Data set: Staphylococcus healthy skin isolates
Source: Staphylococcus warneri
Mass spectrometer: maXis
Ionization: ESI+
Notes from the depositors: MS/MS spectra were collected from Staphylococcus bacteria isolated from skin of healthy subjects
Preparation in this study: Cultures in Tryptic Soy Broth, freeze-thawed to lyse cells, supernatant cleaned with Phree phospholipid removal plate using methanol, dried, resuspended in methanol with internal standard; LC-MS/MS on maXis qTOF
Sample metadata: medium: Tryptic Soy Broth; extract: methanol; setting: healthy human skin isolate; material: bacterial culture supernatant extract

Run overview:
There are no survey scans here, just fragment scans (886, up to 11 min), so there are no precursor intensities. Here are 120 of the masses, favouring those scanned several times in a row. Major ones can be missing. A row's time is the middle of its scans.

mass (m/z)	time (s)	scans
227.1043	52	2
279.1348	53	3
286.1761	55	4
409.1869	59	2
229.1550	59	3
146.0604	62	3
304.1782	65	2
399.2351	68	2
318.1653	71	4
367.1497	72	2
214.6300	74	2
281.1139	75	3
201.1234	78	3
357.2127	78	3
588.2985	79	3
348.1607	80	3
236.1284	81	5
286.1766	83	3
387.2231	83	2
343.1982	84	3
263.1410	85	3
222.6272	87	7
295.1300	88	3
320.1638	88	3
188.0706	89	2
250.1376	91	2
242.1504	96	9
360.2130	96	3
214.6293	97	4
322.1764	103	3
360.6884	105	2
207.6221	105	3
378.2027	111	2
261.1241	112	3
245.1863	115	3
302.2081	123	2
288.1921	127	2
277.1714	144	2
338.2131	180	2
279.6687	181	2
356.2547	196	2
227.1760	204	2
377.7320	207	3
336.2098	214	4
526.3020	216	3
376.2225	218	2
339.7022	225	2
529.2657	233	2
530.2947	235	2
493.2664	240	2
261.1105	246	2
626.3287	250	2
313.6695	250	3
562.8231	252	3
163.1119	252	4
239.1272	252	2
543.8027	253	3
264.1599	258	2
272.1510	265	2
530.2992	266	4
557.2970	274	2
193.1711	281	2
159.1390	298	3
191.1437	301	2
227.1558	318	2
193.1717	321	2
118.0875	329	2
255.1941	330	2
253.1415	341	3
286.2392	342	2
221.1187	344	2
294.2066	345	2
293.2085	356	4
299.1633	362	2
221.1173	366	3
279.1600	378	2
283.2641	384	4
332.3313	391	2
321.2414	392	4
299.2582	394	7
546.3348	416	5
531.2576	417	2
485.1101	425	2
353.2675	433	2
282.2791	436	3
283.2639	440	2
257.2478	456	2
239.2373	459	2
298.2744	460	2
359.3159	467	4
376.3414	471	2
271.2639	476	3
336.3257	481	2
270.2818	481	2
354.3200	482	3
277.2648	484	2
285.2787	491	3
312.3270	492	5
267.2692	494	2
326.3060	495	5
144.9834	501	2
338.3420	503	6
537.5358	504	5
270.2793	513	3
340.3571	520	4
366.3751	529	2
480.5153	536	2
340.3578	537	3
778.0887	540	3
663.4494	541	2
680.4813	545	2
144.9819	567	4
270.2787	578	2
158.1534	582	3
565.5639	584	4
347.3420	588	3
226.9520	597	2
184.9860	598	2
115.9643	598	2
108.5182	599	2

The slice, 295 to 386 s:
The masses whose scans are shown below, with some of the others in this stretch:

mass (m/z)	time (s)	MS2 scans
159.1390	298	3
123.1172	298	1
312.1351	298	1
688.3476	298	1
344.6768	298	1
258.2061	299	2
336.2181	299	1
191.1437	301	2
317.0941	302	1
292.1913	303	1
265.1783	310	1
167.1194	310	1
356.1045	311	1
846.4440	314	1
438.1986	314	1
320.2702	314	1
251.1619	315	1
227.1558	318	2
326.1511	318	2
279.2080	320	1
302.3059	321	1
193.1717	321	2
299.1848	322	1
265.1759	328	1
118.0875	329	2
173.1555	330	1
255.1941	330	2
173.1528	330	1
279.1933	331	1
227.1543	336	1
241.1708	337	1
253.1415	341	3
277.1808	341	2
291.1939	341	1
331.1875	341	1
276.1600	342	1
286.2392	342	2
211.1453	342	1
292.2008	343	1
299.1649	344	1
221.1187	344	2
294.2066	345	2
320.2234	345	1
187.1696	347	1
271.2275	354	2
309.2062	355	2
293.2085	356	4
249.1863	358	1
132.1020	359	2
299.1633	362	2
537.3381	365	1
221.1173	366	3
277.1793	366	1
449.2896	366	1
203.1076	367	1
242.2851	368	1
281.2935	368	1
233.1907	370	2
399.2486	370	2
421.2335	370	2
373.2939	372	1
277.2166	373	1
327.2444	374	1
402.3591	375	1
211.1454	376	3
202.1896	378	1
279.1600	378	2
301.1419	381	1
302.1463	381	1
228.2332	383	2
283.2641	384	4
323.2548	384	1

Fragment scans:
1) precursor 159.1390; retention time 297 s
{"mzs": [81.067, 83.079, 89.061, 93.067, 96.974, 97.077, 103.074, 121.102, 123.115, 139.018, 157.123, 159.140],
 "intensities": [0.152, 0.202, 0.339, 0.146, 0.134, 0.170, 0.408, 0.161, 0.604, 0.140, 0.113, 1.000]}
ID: The ion is C9H19O2+. A better scan would help confirm this.
Ranked candidates for C9H18O2 [M+H]+:
- 7-methyloctanoic acid, CC(C)CCCCCC(=O)O, p=0.13
- 4-Methyl-octanoic Acid, CCCCC(C)CCC(=O)O, p=0.06
- 6-methyloctanoic acid, CCC(C)CCCCC(=O)O, p=0.04
- Perlargonic acid, CCCCCCCCC(=O)O, p=0.03
- CC(C)(C)CCCCC(=O)O, p=0.03
- something else, p=0.71
Assigned peaks:
- 159.140 precursor
- 123.115 C9H15+ (2 H2O lost)
- 103.074 C5H11O2+ (C4H8 lost)

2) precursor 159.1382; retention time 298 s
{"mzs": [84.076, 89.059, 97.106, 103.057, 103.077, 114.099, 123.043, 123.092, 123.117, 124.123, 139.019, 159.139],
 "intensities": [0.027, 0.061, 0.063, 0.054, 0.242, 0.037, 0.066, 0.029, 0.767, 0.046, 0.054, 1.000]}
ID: Tentative composition C9H19O2+.
Ranked candidates for C9H18O2 [M+H]+:
- 5-(1-hydroxyethyl)-2-methylcyclohexan-1-ol, CC(O)C1CCC(C)C(O)C1, p=0.12
- something else, p=0.88
Assigned peaks:
- 159.139 precursor
- 123.117 C9H15+ (2 H2O lost)
- 103.077 C5H11O2+ (C4H8 lost)

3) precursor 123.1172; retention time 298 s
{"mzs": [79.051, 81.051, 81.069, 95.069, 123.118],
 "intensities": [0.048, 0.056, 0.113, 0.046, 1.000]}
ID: The ion is C9H15+.

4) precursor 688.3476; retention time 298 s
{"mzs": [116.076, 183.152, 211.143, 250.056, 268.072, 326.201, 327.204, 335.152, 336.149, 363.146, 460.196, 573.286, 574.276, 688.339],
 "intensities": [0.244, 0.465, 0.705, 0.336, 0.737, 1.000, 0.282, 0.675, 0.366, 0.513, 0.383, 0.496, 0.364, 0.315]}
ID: Tentative composition C36H46N7O7+.
Assigned peaks:
- 688.339 precursor
- 326.201 C11H28N5O6+
- 211.143 C11H19N2O2+

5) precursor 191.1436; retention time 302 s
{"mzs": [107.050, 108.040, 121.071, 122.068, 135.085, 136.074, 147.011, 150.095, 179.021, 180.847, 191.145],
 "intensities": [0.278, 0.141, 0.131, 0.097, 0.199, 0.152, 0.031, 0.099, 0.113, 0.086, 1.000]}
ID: Tentative composition C13H19O+. A better scan would help confirm this.

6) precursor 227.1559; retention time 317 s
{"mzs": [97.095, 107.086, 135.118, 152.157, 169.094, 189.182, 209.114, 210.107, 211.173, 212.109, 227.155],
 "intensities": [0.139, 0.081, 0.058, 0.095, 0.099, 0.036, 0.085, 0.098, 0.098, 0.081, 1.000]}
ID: Tentative composition C15H19N2+. A better scan would help confirm this.

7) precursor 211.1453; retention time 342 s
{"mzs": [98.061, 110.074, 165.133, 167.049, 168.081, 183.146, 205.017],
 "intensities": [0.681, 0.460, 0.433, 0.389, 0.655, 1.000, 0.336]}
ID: Tentative composition C11H19N2O2+. A better scan would help confirm this.

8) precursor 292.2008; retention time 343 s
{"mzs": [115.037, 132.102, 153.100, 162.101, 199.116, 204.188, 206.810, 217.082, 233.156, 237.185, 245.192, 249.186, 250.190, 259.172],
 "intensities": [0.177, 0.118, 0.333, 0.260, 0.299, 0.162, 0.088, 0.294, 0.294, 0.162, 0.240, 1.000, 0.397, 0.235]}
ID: Tentative composition C18H27O3+. What was isolated is the M+1 isotope of that ion.

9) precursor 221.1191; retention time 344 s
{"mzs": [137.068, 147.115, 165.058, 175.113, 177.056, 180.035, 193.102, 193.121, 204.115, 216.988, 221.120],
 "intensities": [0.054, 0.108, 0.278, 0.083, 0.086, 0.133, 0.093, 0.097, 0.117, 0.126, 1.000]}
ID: Neutral losses: CH2O2 to 175.113, C4H8 to 165.058.

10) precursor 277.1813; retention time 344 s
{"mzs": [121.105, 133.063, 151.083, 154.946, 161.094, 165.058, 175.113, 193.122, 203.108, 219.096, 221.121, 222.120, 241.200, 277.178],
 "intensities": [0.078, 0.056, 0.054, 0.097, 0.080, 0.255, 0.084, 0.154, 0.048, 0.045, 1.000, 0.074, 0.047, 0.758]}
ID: Tentative composition C17H25O3+. A better scan would help confirm this. Some main peaks are unassigned, so the spectrum may be mixed.

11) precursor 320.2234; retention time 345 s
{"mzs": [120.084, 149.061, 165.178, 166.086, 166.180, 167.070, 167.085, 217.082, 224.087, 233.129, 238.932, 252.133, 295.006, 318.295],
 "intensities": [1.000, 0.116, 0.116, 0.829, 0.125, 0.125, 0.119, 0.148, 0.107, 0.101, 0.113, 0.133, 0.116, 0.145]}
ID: [M+H]+ of C19H29NO3; best candidate, uncertain: Phe-C10:0, CCCCCCCCCC(=O)NC(Cc1ccccc1)C(=O)O. Some main peaks are unassigned, so the spectrum may be mixed.

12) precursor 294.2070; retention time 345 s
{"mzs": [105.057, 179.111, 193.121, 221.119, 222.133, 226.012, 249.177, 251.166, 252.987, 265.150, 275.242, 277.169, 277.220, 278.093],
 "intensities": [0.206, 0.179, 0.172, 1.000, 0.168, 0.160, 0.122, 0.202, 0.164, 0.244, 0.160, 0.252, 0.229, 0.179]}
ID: The ion is C17H28NO3+. A better scan would help confirm this.

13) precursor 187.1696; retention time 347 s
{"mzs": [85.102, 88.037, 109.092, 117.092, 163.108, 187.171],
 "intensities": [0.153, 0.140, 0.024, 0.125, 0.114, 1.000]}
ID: Tentative composition C11H23O2+.

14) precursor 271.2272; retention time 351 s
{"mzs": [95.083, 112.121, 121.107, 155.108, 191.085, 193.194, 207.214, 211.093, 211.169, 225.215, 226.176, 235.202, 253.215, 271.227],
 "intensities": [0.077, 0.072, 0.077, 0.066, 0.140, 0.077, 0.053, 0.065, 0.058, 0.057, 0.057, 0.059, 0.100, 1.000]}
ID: Tentative composition C16H31O3+. A better scan would help confirm this.

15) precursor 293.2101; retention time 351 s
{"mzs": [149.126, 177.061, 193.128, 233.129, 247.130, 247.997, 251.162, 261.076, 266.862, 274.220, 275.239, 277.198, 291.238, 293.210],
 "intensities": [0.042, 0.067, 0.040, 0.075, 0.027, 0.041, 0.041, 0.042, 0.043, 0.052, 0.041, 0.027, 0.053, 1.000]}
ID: Tentative composition C16H30NaO3+. This ion alone may not settle the call.

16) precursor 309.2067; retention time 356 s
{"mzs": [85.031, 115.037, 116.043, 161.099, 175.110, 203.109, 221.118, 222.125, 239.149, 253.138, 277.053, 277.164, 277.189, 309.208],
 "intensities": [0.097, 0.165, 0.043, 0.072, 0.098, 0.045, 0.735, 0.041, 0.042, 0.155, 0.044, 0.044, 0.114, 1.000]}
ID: Tentative composition C18H29O4+. A better scan would help confirm this.
Assigned peaks:
- 309.208 precursor
- 221.118 C13H17O3+ (C5H12O lost)
- 175.110 C12H15O+ (C6H14O3 lost)
- 115.037 C5H7O3+ (C13H22O lost)

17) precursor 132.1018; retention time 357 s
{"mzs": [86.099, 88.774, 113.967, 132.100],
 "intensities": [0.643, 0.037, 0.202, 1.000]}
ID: The ion is C6H14NO2+. A better scan would help confirm this.

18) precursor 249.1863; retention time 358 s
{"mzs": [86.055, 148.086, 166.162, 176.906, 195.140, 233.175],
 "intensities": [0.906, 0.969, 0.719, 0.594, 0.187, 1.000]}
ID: The ion is C16H25O2+. A better scan would help confirm this.

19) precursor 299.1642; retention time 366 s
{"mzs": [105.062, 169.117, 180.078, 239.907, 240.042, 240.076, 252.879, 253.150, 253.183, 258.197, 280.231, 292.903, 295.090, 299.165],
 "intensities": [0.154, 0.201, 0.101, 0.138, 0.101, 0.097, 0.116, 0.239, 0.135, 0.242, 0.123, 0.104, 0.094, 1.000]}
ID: Tentative composition C17H24NaO3+. This ion alone may not settle the call. Some main peaks are unassigned, so the spectrum may be mixed.

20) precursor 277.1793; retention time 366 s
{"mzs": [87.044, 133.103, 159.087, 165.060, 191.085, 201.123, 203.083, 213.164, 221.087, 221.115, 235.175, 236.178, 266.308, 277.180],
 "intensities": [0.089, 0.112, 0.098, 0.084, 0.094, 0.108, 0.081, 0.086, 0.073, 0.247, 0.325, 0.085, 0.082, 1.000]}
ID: Tentative composition C17H25O3+.

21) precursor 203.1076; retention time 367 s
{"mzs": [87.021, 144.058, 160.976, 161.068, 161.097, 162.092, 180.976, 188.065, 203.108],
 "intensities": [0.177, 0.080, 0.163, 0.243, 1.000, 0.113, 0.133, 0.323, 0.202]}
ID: C13H15O2+; most likely C13H14O2 as [M+H]+. No structure assigned. A better scan would help confirm this.
Ranked candidates for C13H14O2 [M+H]+:
- octadecanoyl-[ACP], C=C(C)C1Cc2cc(C(C)=O)ccc2O1, p=0.44
- CC(=O)c1ccc2c(c1)C=CC(C)(C)O2, p=0.03
- 1-(2-ethenyl-2-methyl-3H-1-benzofuran-5-yl)ethanone, C=CC1(C)Cc2cc(C(C)=O)ccc2O1, p=0.03
- something else, p=0.50
Assigned peaks:
- 203.108 precursor
- 161.097 C11H13O+ (C2H2O lost)

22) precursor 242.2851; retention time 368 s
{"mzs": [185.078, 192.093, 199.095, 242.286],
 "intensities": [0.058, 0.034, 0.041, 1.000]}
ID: Tentative composition C16H36N+.

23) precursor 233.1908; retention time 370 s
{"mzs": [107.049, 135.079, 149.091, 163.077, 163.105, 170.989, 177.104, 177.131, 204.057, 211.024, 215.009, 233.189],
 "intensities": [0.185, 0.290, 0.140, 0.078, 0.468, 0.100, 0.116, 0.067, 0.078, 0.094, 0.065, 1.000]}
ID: Tentative composition C16H25O+. A better scan would help confirm this.

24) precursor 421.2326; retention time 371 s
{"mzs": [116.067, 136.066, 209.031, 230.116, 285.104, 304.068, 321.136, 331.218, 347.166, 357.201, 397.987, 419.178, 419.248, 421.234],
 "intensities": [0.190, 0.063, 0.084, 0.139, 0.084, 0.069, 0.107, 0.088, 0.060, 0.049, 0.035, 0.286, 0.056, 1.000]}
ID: The ion is C18H39NaO7P+. A better scan would help confirm this.

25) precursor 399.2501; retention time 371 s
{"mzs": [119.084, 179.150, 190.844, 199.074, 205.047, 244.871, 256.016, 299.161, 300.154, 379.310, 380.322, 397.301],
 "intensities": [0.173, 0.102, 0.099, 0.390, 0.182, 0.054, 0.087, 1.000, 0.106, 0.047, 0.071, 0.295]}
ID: [M+H]+ of C18H39O7P; a weak lead is Tri(butoxyethyl)phosphate, CCCCOCCOP(=O)(OCCOCCCC)OCCOCCCC or something close to it.
Ranked candidates for C18H39O7P [M+H]+:
- Tri(butoxyethyl)phosphate, CCCCOCCOP(=O)(OCCOCCCC)OCCOCCCC, p=0.69
- tris[1-(2-methylpropoxy)ethyl] phosphate, CC(C)COC(C)OP(=O)(OC(C)OCC(C)C)OC(C)OCC(C)C, p=0.09
- something else, p=0.22
Assigned peaks:
- 299.161 C12H28O6P+ (C6H12O lost)
- 205.047 C4H14O7P+ (C14H26 lost)
- 119.084 C9H11+

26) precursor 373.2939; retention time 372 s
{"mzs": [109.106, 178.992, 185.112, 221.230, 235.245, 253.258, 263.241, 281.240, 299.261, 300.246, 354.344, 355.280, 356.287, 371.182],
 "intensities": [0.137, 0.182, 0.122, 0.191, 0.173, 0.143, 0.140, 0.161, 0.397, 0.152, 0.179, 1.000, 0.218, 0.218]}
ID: Tentative composition C21H41O5+.

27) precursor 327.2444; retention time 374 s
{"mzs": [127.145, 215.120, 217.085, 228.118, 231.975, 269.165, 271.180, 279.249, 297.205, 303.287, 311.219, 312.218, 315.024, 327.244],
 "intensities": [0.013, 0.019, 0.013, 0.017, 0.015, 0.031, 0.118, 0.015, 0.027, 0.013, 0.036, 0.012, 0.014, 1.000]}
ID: C21H31N2O+; most likely C21H30N2O as [M+H]+. No structure assigned. A better scan would help confirm this.
Assigned peaks:
- 327.244 precursor
- 271.180 C17H23N2O+ (C4H8 lost)
- 269.165 C17H21N2O+ (C4H10 lost)
- 215.120 C13H15N2O+ (C8H16 lost)

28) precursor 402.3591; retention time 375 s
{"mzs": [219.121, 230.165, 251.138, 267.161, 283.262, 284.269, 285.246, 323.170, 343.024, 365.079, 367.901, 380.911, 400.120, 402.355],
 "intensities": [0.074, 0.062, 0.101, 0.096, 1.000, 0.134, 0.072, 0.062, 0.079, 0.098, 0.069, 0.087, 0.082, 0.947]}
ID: [M]+ of C23H48NO4; a weak lead is 2-hexadecanoyloxyethyl-bis(2-hydroxyethyl)-methylazanium, CCCCCCCCCCCCCCCC(=O)OCC[N+](C)(CCO)CCO or something close to it. A better scan would help confirm this.
Assigned peaks:
- 402.355 precursor
- 283.262 C18H35O2+ (C5H13NO2 lost)

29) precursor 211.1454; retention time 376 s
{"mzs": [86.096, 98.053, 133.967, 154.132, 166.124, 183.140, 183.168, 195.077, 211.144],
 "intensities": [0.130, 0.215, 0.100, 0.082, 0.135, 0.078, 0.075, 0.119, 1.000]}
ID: Tentative composition C11H19N2O2+. A better scan would help confirm this.

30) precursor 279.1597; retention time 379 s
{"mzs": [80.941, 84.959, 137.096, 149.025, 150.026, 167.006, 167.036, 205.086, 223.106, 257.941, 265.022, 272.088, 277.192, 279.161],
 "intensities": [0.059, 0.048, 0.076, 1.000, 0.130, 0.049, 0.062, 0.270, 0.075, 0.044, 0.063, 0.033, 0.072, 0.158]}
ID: [M+H]+ of C16H22O4; a weak lead is Dibutyl phthalate, CCCCOC(=O)c1ccccc1C(=O)OCCCC or something close to it. A better scan would help confirm this.
Ranked candidates for C16H22O4 [M+H]+:
- Dibutyl phthalate, CCCCOC(=O)c1ccccc1C(=O)OCCCC, p=0.31
- Diisobutyl phthalate, CC(C)COC(=O)c1ccccc1C(=O)OCC(C)C, p=0.03
- Butyl isobutyl phthalate, CCCCOC(=O)c1ccccc1C(=O)OCC(C)C, p=0.03
- something else, p=0.63
Assigned peaks:
- 279.161 precursor
- 205.086 C12H13O3+ (C4H10O lost)
- 149.025 C8H5O3+ (C8H18O lost)
- 137.096 C9H13O+ (C7H10O3 lost)

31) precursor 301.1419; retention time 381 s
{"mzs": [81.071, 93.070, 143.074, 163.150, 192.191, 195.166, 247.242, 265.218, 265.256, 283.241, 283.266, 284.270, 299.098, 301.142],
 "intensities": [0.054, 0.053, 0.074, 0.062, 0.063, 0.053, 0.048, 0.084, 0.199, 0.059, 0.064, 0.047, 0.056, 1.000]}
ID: Appears at about the same time as scan 30, and the two masses fit one molecule, C16H22O4, as [M+H]+ there and [M+Na]+ here. So this ion is probably C16H22NaO4+.

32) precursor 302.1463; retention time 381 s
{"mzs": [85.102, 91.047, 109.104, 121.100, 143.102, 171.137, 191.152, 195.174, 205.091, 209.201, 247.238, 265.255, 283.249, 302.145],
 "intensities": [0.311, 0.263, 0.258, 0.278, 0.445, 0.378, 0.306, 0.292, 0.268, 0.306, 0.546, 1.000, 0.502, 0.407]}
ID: Small ions: 85.102 C6H13+.

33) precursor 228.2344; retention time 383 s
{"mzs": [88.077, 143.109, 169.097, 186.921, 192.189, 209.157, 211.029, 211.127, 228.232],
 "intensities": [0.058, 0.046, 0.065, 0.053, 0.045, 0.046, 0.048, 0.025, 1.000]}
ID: Tentative composition C14H30NO+. A better scan would help confirm this.

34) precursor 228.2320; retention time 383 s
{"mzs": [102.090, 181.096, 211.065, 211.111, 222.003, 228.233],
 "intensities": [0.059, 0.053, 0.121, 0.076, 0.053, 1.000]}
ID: Tentative composition C14H30NO+. A better scan would help confirm this.

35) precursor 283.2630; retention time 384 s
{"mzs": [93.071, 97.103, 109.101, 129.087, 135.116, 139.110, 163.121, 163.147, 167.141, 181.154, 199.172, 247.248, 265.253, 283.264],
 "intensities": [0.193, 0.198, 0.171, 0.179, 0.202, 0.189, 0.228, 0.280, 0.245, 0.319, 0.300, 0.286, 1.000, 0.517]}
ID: The ion is C18H35O2+.

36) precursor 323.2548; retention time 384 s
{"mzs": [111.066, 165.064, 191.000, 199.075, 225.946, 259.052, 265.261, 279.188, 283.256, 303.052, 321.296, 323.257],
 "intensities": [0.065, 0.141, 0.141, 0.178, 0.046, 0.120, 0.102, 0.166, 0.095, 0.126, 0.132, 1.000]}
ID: Tentative composition C20H35O3+. A better scan would help confirm this. Some main peaks are unassigned, so the spectrum may be mixed.

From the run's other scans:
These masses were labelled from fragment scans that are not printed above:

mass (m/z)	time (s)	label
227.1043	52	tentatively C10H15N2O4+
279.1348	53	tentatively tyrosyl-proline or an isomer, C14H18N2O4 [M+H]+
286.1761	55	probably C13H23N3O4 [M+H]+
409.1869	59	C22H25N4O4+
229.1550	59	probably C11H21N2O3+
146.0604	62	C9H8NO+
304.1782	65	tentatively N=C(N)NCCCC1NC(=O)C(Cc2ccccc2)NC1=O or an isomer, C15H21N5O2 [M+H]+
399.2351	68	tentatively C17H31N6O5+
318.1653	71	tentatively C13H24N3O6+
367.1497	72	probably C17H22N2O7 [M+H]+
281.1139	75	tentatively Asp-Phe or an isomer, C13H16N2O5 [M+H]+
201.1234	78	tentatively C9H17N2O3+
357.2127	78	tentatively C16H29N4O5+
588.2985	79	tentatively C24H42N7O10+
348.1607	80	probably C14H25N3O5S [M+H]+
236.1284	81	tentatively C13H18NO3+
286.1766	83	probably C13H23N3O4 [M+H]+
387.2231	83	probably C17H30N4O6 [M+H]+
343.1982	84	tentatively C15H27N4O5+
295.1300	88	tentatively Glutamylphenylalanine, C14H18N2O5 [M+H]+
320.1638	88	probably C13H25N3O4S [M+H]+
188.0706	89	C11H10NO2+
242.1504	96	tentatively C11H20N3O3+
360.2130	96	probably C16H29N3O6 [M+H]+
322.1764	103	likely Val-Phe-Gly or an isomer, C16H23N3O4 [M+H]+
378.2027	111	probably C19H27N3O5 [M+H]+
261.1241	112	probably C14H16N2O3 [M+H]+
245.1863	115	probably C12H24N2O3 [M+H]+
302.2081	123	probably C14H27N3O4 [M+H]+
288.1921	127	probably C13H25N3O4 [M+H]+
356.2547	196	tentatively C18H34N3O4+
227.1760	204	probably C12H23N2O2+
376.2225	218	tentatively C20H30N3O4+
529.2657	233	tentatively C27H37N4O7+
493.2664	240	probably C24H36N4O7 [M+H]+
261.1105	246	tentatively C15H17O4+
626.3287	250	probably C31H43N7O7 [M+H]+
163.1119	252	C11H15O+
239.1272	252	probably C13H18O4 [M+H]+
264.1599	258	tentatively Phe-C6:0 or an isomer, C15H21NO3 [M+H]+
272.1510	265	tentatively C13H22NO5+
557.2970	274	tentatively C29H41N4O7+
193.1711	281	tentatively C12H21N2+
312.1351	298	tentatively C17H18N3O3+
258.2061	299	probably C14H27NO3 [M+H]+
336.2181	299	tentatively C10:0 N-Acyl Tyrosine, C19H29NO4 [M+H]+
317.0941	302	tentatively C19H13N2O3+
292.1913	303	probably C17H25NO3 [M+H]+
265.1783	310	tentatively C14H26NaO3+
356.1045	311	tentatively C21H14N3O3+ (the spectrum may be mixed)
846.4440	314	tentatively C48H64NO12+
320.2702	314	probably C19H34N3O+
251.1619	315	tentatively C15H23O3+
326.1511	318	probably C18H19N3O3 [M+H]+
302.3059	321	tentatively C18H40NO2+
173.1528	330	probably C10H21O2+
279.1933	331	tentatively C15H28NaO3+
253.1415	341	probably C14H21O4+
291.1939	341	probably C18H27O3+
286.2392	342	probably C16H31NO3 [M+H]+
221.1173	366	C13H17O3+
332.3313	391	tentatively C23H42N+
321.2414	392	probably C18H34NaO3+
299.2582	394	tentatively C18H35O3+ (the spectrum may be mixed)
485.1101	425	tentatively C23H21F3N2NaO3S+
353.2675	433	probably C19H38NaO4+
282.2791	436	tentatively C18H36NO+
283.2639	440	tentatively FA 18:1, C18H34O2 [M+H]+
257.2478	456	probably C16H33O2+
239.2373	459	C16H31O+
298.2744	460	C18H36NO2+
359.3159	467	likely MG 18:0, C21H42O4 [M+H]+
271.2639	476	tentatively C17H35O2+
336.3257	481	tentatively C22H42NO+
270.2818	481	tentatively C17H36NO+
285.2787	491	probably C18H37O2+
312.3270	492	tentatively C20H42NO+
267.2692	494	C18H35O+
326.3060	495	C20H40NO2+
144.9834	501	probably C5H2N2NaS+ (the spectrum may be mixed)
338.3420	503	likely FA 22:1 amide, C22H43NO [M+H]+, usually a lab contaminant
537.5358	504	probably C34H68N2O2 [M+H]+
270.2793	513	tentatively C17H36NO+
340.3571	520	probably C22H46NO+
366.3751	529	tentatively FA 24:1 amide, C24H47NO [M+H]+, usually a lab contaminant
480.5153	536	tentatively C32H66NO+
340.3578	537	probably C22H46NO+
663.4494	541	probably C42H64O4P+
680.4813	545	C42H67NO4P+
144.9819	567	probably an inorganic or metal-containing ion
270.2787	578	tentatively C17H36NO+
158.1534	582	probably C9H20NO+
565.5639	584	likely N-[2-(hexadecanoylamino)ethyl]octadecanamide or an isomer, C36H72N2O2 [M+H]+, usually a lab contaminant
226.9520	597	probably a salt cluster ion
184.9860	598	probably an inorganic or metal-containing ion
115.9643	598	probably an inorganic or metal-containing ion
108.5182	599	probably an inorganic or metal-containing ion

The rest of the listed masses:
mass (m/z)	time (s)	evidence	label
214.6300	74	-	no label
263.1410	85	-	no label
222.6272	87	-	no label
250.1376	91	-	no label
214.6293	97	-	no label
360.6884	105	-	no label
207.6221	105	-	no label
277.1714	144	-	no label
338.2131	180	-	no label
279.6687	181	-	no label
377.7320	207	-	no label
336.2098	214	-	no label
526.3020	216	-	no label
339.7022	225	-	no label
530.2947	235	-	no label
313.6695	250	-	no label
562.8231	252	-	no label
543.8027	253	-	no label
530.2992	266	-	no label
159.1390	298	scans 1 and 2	probably C9H19O2+
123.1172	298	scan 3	probably C9H15+
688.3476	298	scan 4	tentatively C36H46N7O7+
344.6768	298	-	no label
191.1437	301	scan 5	tentatively C13H19O+
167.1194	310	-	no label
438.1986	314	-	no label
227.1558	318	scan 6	tentatively C15H19N2+
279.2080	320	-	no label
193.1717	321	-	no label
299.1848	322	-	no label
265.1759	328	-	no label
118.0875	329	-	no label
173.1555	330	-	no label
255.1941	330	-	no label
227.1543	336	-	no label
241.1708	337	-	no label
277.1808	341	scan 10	tentatively C17H25O3+ (the spectrum may be mixed)
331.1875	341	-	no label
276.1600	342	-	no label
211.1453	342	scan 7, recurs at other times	tentatively C11H19N2O2+ (perhaps background, or a peak's tail)
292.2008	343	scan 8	perhaps an isotope peak of C18H27O3+
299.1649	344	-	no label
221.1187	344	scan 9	no label
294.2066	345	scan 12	probably C17H28NO3+
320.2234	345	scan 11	tentatively Phe-C10:0, C19H29NO3 [M+H]+ (the spectrum may be mixed)
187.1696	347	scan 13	tentatively C11H23O2+
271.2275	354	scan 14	tentatively C16H31O3+
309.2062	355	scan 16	tentatively C18H29O4+
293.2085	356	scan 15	tentatively C16H30NaO3+
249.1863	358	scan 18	probably C16H25O2+
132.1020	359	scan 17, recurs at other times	probably C6H14NO2+ (perhaps background, or a peak's tail)
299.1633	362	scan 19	tentatively C17H24NaO3+ (the spectrum may be mixed)
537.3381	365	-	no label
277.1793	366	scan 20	tentatively C17H25O3+
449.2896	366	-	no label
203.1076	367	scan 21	probably C13H14O2 [M+H]+
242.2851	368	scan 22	tentatively C16H36N+
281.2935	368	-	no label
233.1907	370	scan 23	tentatively C16H25O+
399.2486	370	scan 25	tentatively Tri(butoxyethyl)phosphate or an isomer, C18H39O7P [M+H]+, usually a lab contaminant
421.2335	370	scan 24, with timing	probably [M+Na]+ of the molecule that gives 399.2486 (tentatively Tri(butoxyethyl)phosphate or an isomer), usually a lab contaminant
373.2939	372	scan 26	tentatively C21H41O5+
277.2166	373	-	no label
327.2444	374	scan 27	probably C21H30N2O [M+H]+
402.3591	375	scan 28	tentatively 2-hexadecanoyloxyethyl-bis(2-hydroxyethyl)-methylazanium or an isomer, C23H48NO4 [M]+, usually a lab contaminant
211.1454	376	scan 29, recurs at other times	tentatively C11H19N2O2+ (perhaps background, or a peak's tail)
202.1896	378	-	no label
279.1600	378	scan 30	tentatively Dibutyl phthalate or an isomer, C16H22O4 [M+H]+, usually a lab contaminant
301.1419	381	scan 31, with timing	probably [M+Na]+ of the molecule that gives 279.1600 (tentatively Dibutyl phthalate or an isomer), usually a lab contaminant
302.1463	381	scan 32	no label
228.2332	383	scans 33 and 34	tentatively C14H30NO+
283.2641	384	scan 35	probably C18H35O2+
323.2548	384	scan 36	tentatively C20H35O3+ (the spectrum may be mixed)
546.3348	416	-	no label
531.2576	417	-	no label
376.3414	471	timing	probably [M+NH4]+ of the molecule that gives 359.3159 (likely MG 18:0)
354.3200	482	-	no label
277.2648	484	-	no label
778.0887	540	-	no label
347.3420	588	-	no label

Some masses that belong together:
- At 370 s, 2 masses probably come from one molecule, tentatively Tri(butoxyethyl)phosphate or an isomer (C18H39O7P), usually a lab contaminant: 399.2486 [M+H]+ and 421.2335 [M+Na]+.
- At 378 s, 2 masses probably come from one molecule, tentatively Dibutyl phthalate or an isomer (C16H22O4), usually a lab contaminant: 279.1600 [M+H]+ and 301.1419 [M+Na]+.
- At 467 s, 2 masses probably come from one molecule, likely MG 18:0 (C21H42O4): 359.3159 [M+H]+ and 376.3414 [M+NH4]+.